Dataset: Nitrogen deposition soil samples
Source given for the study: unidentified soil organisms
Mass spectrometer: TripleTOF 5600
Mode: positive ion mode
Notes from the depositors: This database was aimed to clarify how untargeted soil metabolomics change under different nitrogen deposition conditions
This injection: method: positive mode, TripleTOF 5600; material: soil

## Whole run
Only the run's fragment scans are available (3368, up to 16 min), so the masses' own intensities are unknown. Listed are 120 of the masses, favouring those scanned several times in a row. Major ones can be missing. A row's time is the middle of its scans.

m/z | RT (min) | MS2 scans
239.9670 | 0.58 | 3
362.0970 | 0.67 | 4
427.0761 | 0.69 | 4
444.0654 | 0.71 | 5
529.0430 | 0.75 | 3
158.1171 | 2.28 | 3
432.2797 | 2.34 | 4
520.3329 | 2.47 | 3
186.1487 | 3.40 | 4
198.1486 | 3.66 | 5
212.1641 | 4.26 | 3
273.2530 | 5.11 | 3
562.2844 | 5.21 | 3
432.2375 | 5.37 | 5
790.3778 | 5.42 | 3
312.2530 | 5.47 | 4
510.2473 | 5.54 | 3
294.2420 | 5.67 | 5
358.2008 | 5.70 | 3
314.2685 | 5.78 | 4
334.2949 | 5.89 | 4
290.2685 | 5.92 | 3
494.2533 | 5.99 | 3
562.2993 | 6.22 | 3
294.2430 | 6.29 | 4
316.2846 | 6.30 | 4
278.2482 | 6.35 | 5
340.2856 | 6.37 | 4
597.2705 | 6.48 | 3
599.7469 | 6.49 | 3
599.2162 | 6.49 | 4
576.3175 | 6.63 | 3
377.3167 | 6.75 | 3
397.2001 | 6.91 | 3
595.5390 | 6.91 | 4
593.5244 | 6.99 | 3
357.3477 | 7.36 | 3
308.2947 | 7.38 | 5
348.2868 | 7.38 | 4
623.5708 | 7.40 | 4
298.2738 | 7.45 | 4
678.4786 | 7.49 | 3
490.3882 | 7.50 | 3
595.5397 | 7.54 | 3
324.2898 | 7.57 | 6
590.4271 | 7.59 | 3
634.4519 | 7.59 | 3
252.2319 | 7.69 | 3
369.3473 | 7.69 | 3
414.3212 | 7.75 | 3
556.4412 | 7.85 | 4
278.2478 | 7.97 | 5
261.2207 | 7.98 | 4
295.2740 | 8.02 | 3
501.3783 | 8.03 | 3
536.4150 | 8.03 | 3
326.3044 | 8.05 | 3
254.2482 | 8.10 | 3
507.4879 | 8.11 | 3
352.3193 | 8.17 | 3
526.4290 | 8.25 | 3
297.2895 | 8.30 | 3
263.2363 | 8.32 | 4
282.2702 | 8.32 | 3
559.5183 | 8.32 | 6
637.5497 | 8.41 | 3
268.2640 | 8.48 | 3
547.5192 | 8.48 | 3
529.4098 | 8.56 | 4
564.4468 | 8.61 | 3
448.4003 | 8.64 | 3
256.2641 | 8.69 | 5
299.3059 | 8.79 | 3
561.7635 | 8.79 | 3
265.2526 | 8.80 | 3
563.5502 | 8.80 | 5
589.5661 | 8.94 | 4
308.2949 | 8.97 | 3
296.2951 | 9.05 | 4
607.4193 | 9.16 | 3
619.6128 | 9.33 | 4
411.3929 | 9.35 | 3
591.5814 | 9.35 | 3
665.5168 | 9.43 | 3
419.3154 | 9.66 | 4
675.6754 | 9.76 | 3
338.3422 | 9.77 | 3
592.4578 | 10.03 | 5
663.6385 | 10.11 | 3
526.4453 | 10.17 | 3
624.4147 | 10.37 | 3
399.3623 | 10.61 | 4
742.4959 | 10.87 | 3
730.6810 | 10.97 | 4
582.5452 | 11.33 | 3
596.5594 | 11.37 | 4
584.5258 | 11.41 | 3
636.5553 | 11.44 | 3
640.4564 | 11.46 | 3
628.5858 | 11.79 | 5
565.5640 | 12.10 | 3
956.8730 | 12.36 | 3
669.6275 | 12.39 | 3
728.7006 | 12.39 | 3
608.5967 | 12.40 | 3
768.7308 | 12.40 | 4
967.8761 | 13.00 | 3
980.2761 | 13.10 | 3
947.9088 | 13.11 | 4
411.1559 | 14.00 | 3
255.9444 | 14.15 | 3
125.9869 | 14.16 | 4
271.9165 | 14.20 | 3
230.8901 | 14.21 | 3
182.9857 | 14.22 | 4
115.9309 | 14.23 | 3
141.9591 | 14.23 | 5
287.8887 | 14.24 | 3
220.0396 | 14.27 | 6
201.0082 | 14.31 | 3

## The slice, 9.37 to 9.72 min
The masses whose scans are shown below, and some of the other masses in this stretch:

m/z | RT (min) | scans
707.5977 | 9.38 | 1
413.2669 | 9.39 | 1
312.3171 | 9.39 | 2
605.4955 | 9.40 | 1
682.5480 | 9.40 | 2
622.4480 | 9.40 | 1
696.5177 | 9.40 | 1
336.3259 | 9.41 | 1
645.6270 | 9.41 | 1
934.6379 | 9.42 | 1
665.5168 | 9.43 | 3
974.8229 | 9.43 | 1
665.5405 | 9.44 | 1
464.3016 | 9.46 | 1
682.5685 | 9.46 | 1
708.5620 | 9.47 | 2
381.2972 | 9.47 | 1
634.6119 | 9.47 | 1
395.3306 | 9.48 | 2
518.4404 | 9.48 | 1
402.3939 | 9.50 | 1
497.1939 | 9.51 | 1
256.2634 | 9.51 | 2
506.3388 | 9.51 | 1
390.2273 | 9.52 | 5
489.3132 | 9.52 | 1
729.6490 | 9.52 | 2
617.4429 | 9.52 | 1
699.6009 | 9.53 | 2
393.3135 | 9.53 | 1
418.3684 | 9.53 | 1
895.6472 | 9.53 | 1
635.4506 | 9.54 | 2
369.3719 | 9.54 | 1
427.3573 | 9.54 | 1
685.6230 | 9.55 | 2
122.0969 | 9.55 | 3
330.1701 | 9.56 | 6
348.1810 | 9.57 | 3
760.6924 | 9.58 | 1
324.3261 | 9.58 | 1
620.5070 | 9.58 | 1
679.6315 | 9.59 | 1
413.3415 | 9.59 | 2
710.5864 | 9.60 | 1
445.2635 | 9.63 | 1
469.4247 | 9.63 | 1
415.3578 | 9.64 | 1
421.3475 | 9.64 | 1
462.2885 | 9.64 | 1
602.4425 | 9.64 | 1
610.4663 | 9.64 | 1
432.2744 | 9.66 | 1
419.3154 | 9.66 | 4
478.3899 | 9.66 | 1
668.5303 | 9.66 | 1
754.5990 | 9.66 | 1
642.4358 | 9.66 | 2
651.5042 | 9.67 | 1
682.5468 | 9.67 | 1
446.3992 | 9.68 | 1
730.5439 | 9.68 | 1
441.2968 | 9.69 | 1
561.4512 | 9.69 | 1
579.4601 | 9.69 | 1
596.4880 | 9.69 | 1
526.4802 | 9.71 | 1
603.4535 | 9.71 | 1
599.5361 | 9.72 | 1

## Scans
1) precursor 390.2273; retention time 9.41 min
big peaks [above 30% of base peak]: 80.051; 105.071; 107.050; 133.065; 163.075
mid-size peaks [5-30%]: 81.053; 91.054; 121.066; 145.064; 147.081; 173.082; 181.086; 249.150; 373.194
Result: The ion is C22H32NO5+.
Annotated peaks: 91.054 = C7H7+; 105.071 = C8H9+; 107.050 = C7H7O+; 121.066 = C8H9O+; 133.065 = C9H9O+; 145.064 = C10H9O+; 147.081 = C10H11O+; 163.075 = C10H11O2+; 173.082 = C8H13O4+; 181.086 = C10H13O3+; 249.150 = C15H21O3+ (loss of C7H11NO2)

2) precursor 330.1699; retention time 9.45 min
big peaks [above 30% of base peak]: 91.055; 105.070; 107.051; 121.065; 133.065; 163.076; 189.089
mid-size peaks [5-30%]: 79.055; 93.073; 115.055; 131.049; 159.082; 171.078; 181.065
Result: C19H20O4, [M+NH4]+: 2,2`-{Methylenebis[(4,1-phenylene)oxymethylene]}bis(oxirane) or an isomer (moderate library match). c1cc(OCC2CO2)ccc1Cc1ccc(OCC2CO2)cc1.
Annotated peaks: 79.055 = C6H7+; 91.055 = C7H7+; 107.051 = C7H7O+; 115.055 = C9H7+; 121.065 = C8H9O+; 133.065 = C9H9O+ (loss of C10H15NO3); 163.076 = C10H11O2+ (loss of C9H13NO2); 181.065 = C13H9O+ (loss of C6H15NO3)

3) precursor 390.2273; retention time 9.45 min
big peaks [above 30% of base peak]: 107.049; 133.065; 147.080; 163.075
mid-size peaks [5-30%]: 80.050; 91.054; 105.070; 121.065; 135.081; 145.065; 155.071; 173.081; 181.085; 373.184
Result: The ion is C22H32NO5+.
Annotated peaks: 91.054 = C7H7+; 105.070 = C8H9+; 107.049 = C7H7O+; 121.065 = C8H9O+; 133.065 = C9H9O+; 135.081 = C9H11O+; 145.065 = C10H9O+; 147.080 = C10H11O+; 155.071 = C8H11O3+; 163.075 = C10H11O2+; 173.081 = C8H13O4+; 181.085 = C10H13O3+

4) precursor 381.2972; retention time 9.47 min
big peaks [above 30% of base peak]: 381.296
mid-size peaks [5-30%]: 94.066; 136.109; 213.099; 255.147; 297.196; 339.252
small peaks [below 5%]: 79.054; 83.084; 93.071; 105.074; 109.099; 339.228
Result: The ion is C21H42NaO4+. This ion alone may not settle the call.

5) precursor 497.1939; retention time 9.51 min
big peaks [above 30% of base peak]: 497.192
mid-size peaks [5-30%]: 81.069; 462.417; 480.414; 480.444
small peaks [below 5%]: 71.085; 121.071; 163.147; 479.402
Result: Best ion formula, uncertain: C29H30NaO6+. This ion alone may not settle the call.

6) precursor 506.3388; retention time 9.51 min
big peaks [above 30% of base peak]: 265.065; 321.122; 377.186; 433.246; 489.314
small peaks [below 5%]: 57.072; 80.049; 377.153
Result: Tentatively bis(2,4-ditert-butylphenyl) methyl phosphate, COP(=O)(Oc1ccc(C(C)(C)C)cc1C(C)(C)C)Oc1ccc(C(C)(C)C)cc1C(C)(C)C (C29H45O4P, [M+NH4]+).
Ranked candidates for C29H45O4P [M+NH4]+: bis(2,4-ditert-butylphenyl) methyl phosphate, COP(=O)(Oc1ccc(C(C)(C)C)cc1C(C)(C)C)Oc1ccc(C(C)(C)C)cc1C(C)(C)C: 0.64; other: 0.36
Annotated peaks: 377.186 = C21H30O4P+ (loss of C8H19N); 489.314 = C29H46O4P+ (loss of NH3)

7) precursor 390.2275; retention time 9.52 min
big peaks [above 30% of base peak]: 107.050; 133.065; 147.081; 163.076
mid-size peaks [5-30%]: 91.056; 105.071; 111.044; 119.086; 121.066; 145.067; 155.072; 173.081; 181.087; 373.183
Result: The ion is C22H32NO5+.
Annotated peaks: 105.071 = C8H9+; 107.050 = C7H7O+; 111.044 = C6H7O2+; 119.086 = C9H11+; 121.066 = C8H9O+; 133.065 = C9H9O+; 147.081 = C10H11O+; 163.076 = C10H11O2+; 173.081 = C8H13O4+; 181.087 = C10H13O3+

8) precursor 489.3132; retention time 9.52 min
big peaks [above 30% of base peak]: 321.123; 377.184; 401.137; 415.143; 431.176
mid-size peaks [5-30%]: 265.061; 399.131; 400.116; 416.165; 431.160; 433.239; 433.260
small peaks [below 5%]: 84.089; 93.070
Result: Elutes with scan 6, and together they fit one molecule, C29H45O4P, as [M+NH4]+ there and [M+H]+ here. So this ion is probably C29H46O4P+.

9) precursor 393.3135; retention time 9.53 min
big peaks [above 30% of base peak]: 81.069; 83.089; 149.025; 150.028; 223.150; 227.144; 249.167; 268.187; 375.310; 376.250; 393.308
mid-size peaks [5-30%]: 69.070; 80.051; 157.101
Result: Low-mass fragments fit 157.101 C12H13+, 69.070 C5H9+. No confident formula. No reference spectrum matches.

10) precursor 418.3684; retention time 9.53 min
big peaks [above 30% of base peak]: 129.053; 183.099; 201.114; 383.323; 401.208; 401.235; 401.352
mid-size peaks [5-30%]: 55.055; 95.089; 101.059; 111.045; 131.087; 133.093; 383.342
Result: Best ion formula, uncertain: C27H48NO2+. A better scan would help confirm this. Much of the strong signal is not assigned to this ion.

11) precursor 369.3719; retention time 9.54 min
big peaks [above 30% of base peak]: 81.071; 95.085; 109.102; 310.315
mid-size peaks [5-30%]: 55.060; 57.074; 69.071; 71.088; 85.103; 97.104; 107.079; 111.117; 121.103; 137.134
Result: Likely formula C24H48O2 ([M+H]+, ion C24H49O2+).
Annotated peaks: 69.071 = C5H9+; 81.071 = C6H9+; 95.085 = C7H11+; 109.102 = C8H13+; 111.117 = C8H15+; 137.134 = C10H17+

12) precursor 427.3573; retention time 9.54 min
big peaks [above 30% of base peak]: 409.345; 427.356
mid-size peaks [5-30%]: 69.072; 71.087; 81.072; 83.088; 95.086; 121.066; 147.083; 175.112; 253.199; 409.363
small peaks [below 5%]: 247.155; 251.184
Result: The ion is C29H47O2+.
Ranked candidates for C29H46O2 [M+H]+: CC(C)=CCCC(C)C1CCC2C3=C(CCC21C)C1(C)CCC(O)C(C)(C=O)C1CC3: 0.31; zymosterol intermediate 1c, CC(=O)C1C(O)CCC2(C)C3=C(CCC12)C1CCC(C(C)CCC=C(C)C)C1(C)CC3: 0.07; other: 0.62
Annotated peaks: 95.086 = C7H11+; 121.066 = C8H9O+; 175.112 = C12H15O+; 409.345 = C29H45O+ (loss of H2O); 427.356 = C29H47O2+ (precursor)

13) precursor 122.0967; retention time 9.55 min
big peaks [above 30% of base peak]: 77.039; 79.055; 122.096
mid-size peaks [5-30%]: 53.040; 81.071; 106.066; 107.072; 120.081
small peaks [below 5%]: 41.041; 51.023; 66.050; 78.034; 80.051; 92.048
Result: Likely formula C8H11N ([M+H]+, ion C8H12N+).
Ranked candidates for C8H11N [M+H]+: 2,4,6-Trimethylpyridine, Cc1cc(C)nc(C)c1: 0.28; 2,3,6-trimethylpyridine, Cc1ccc(C)c(C)n1: 0.06; 2,3,5-Trimethylpyridine, Cc1cnc(C)c(C)c1: 0.04; other: 0.62
Annotated peaks: 51.023 = C4H3+ (loss of C4H9N); 77.039 = C6H5+ (loss of C2H7N); 78.034 = C5H4N+ (loss of C3H8); 79.055 = C6H7+ (loss of C2H5N); 81.071 = C6H9+ (loss of C2H3N); 106.066 = C7H8N+ (loss of CH4); 122.096 = C8H12N+ (precursor)

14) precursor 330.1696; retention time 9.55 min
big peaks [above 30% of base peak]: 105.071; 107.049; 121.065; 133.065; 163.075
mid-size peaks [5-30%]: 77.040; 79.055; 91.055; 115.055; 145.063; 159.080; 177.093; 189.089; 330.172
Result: Formula C19H20O4, ion [M+NH4]+. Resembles 2,2`-{Methylenebis[(4,1-phenylene)oxymethylene]}bis(oxirane) (c1cc(OCC2CO2)ccc1Cc1ccc(OCC2CO2)cc1) but not peak for peak; possibly an isomer.
Annotated peaks: 77.040 = C6H5+; 79.055 = C6H7+; 91.055 = C7H7+; 107.049 = C7H7O+; 115.055 = C9H7+; 121.065 = C8H9O+; 133.065 = C9H9O+ (loss of C10H15NO3); 159.080 = C11H11O+ (loss of C8H13NO3); 163.075 = C10H11O2+ (loss of C9H13NO2); 330.172 = C19H24NO4+ (precursor)

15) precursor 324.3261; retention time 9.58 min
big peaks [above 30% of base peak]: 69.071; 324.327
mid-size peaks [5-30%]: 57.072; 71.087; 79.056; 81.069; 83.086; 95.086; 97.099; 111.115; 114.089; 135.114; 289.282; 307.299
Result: The ion is C21H42NO+.
Annotated peaks: 69.071 = C5H9+; 71.087 = C5H11+; 81.069 = C6H9+; 83.086 = C6H11+; 95.086 = C7H11+; 307.299 = C21H39O+ (loss of NH3); 324.327 = C21H42NO+ (precursor)

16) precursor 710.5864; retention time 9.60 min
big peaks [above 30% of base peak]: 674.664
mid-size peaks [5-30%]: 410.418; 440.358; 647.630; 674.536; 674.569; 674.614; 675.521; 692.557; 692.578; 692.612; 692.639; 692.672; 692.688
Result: Precursor loses H2O to 692.578, 2 H2O to 674.569. No confident formula. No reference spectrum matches.

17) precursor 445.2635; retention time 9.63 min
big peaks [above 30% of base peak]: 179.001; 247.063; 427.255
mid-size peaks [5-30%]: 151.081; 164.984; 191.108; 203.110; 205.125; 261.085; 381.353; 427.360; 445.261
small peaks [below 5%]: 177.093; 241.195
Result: Precursor loses H2O to 427.255. Ranked ion formulas (unconfirmed): C23H41O6S+, score 0.31. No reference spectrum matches.

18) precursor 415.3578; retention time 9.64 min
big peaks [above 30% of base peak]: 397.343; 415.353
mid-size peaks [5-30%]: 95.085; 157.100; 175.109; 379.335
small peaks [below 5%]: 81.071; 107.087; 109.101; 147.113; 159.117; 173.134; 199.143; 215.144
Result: Precursor loses 2 H2O to 379.335. Low-mass fragments fit 107.087 C8H11+, 81.071 C6H9+. No confident formula. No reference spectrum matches.

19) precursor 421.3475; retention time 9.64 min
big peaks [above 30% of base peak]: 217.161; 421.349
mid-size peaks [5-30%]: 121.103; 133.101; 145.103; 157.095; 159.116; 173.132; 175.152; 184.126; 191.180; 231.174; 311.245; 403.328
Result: The ion is C30H45O+. A better scan would help confirm this.

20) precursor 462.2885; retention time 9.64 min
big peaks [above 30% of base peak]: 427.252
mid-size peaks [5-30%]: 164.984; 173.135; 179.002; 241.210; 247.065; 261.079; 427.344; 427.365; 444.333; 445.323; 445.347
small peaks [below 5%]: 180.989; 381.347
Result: Precursor loses H2O + NH3 to 427.252. Ranked ion formulas (unconfirmed): C23H44NO6S+, score 0.21. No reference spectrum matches.

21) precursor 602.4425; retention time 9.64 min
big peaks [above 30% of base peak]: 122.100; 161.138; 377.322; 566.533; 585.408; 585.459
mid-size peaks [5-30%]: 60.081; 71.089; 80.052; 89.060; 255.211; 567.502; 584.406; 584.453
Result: Low-mass fragments fit 89.060 C4H9O2+, 60.081 C3H10N+. No confident formula. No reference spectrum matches.

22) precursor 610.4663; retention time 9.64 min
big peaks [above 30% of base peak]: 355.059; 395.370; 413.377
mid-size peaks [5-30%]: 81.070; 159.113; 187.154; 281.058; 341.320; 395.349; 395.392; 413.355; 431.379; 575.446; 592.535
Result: Best ion formula, uncertain: C35H64NO7+.

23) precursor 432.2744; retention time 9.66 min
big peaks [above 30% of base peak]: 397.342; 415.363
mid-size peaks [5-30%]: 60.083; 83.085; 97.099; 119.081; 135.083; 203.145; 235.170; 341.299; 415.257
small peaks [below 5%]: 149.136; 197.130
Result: Low-mass fragments fit 119.081 C4H11N2O2+, 83.085 C6H11+. No confident formula. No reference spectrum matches.

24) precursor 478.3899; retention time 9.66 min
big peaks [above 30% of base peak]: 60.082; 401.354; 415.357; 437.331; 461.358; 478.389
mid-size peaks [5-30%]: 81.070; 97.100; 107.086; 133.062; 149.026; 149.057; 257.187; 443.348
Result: Best ion formula, uncertain: C29H52NO4+. This ion alone may not settle the call.
Annotated peaks: 81.070 = C6H9+; 97.100 = C7H13+; 107.086 = C8H11+; 415.357 = C28H47O2+ (loss of CH5NO2); 478.389 = C29H52NO4+ (precursor)

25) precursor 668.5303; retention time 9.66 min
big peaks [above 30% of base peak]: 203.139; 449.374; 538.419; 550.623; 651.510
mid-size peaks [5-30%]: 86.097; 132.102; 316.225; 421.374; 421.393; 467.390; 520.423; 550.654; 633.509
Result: Likely formula C36H66N4O6 ([M+NH4]+, ion C36H70N5O6+).
Annotated peaks: 86.097 = C5H12N+; 132.102 = C6H14NO2+; 203.139 = C9H19N2O3+; 421.374 = C21H49N4O4+; 421.393 = C25H49N4O+; 538.419 = C30H56N3O5+ (loss of C6H14N2O); 651.510 = C36H67N4O6+ (loss of NH3)

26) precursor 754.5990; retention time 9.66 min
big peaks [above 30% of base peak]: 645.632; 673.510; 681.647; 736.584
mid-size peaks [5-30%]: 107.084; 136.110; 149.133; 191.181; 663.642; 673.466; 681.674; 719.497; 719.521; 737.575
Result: Precursor loses NH3 to 737.575. Low-mass fragments fit 149.133 C11H17+. No confident formula. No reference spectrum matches.

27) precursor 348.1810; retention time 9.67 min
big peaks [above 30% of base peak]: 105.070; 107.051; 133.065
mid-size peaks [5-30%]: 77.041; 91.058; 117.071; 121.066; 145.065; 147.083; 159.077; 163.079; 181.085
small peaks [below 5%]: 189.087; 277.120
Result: Best ion formula, uncertain: C19H26NO5+. This ion alone may not settle the call.
Annotated peaks: 105.070 = C8H9+; 117.071 = C9H9+; 121.066 = C8H9O+; 133.065 = C9H9O+; 145.065 = C10H9O+

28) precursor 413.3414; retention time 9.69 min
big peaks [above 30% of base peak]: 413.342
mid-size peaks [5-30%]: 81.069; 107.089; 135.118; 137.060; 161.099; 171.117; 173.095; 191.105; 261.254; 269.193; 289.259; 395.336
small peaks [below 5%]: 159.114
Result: The ion is C28H45O2+.

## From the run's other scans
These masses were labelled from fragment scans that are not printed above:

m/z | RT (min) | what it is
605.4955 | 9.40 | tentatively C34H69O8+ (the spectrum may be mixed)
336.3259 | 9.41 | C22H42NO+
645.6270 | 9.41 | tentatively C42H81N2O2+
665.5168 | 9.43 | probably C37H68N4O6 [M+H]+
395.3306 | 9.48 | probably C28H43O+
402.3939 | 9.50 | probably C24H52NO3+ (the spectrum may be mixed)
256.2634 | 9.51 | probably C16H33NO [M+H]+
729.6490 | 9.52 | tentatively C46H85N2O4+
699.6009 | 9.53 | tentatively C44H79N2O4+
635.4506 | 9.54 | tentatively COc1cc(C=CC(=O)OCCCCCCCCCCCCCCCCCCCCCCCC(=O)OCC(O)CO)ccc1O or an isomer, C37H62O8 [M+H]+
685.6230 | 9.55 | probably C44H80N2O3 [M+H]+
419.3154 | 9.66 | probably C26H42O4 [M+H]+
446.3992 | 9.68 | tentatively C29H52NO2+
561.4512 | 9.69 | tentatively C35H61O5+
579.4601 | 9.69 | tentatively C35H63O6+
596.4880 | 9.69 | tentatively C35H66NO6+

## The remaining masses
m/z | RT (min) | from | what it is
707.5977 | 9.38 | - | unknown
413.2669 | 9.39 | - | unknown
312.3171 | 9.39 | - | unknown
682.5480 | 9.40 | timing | probably [M+NH4]+ of the molecule that gives 665.5168 (C37H68N4O6)
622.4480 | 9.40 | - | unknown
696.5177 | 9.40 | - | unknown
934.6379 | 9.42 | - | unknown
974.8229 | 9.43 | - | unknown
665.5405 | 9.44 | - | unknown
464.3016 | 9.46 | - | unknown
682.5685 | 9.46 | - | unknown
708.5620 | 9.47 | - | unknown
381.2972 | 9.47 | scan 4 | probably C21H42NaO4+
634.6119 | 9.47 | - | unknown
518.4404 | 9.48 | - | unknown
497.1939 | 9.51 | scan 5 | tentatively C29H30NaO6+
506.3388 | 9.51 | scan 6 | tentatively bis(2,4-ditert-butylphenyl) methyl phosphate, C29H45O4P [M+NH4]+, usually a lab contaminant
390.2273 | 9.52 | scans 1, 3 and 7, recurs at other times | C22H32NO5+ (perhaps background, or a peak's tail)
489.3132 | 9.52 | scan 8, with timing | probably [M+H]+ of the molecule that gives 506.3388 (tentatively bis(2,4-ditert-butylphenyl) methyl phosphate), usually a lab contaminant
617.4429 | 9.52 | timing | probably [M+H-H2O]+ of the molecule that gives 635.4506 (C37H62O8)
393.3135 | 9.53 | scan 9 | unknown
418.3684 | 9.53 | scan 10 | tentatively C27H48NO2+ (the spectrum may be mixed)
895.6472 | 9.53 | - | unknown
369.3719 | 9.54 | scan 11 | probably C24H48O2 [M+H]+
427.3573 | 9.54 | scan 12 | C29H47O2+
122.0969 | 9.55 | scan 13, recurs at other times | probably C8H11N [M+H]+ (perhaps background, or a peak's tail)
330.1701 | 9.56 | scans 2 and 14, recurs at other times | tentatively 2,2`-{Methylenebis[(4,1-phenylene)oxymethylene]}bis(oxirane) or an isomer, C19H20O4 [M+NH4]+, usually a lab contaminant (perhaps background, or a peak's tail)
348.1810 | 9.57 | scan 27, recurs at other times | tentatively C19H26NO5+ (perhaps background, or a peak's tail)
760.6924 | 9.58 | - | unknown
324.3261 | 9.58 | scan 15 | C21H42NO+
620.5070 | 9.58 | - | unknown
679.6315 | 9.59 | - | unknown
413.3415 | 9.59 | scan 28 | probably C28H45O2+
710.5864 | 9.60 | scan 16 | unknown
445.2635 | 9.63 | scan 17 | unknown
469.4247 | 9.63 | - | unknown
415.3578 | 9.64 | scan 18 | unknown
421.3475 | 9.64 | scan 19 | probably C30H45O+
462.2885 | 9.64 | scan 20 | unknown
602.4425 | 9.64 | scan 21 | unknown
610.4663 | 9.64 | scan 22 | tentatively C35H64NO7+
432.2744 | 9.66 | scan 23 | unknown
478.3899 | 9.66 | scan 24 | tentatively C29H52NO4+
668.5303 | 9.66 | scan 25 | probably C36H66N4O6 [M+NH4]+
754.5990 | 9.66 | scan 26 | unknown
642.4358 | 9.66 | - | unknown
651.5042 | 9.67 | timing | probably [M+H]+ of the molecule that gives 668.5303 (C36H66N4O6)
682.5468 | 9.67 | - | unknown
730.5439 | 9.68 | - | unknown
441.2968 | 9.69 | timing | probably [M+Na]+ of the molecule that gives 419.3154 (C26H42O4)
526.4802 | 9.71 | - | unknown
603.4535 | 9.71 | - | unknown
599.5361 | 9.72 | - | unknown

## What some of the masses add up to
- At 9.43 min, 2 masses probably come from one molecule, C37H68N4O6: 665.5168 [M+H]+ and 682.5480 [M+NH4]+.
- At 9.51 min, 2 masses probably come from one molecule, tentatively bis(2,4-ditert-butylphenyl) methyl phosphate (C29H45O4P), usually a lab contaminant: 506.3388 [M+NH4]+ and 489.3132 [M+H]+.
- At 9.54 min, 2 masses probably come from one molecule, tentatively COc1cc(C=CC(=O)OCCCCCCCCCCCCCCCCCCCCCCCC(=O)OCC(O)CO)ccc1O or an isomer (C37H62O8): 635.4506 [M+H]+ and 617.4429 [M+H-H2O]+.
- At 9.66 min, 2 masses probably come from one molecule, C26H42O4: 419.3154 [M+H]+ and 441.2968 [M+Na]+.
- At 9.66 min, 2 masses probably come from one molecule, C36H66N4O6: 668.5303 [M+NH4]+ and 651.5042 [M+H]+.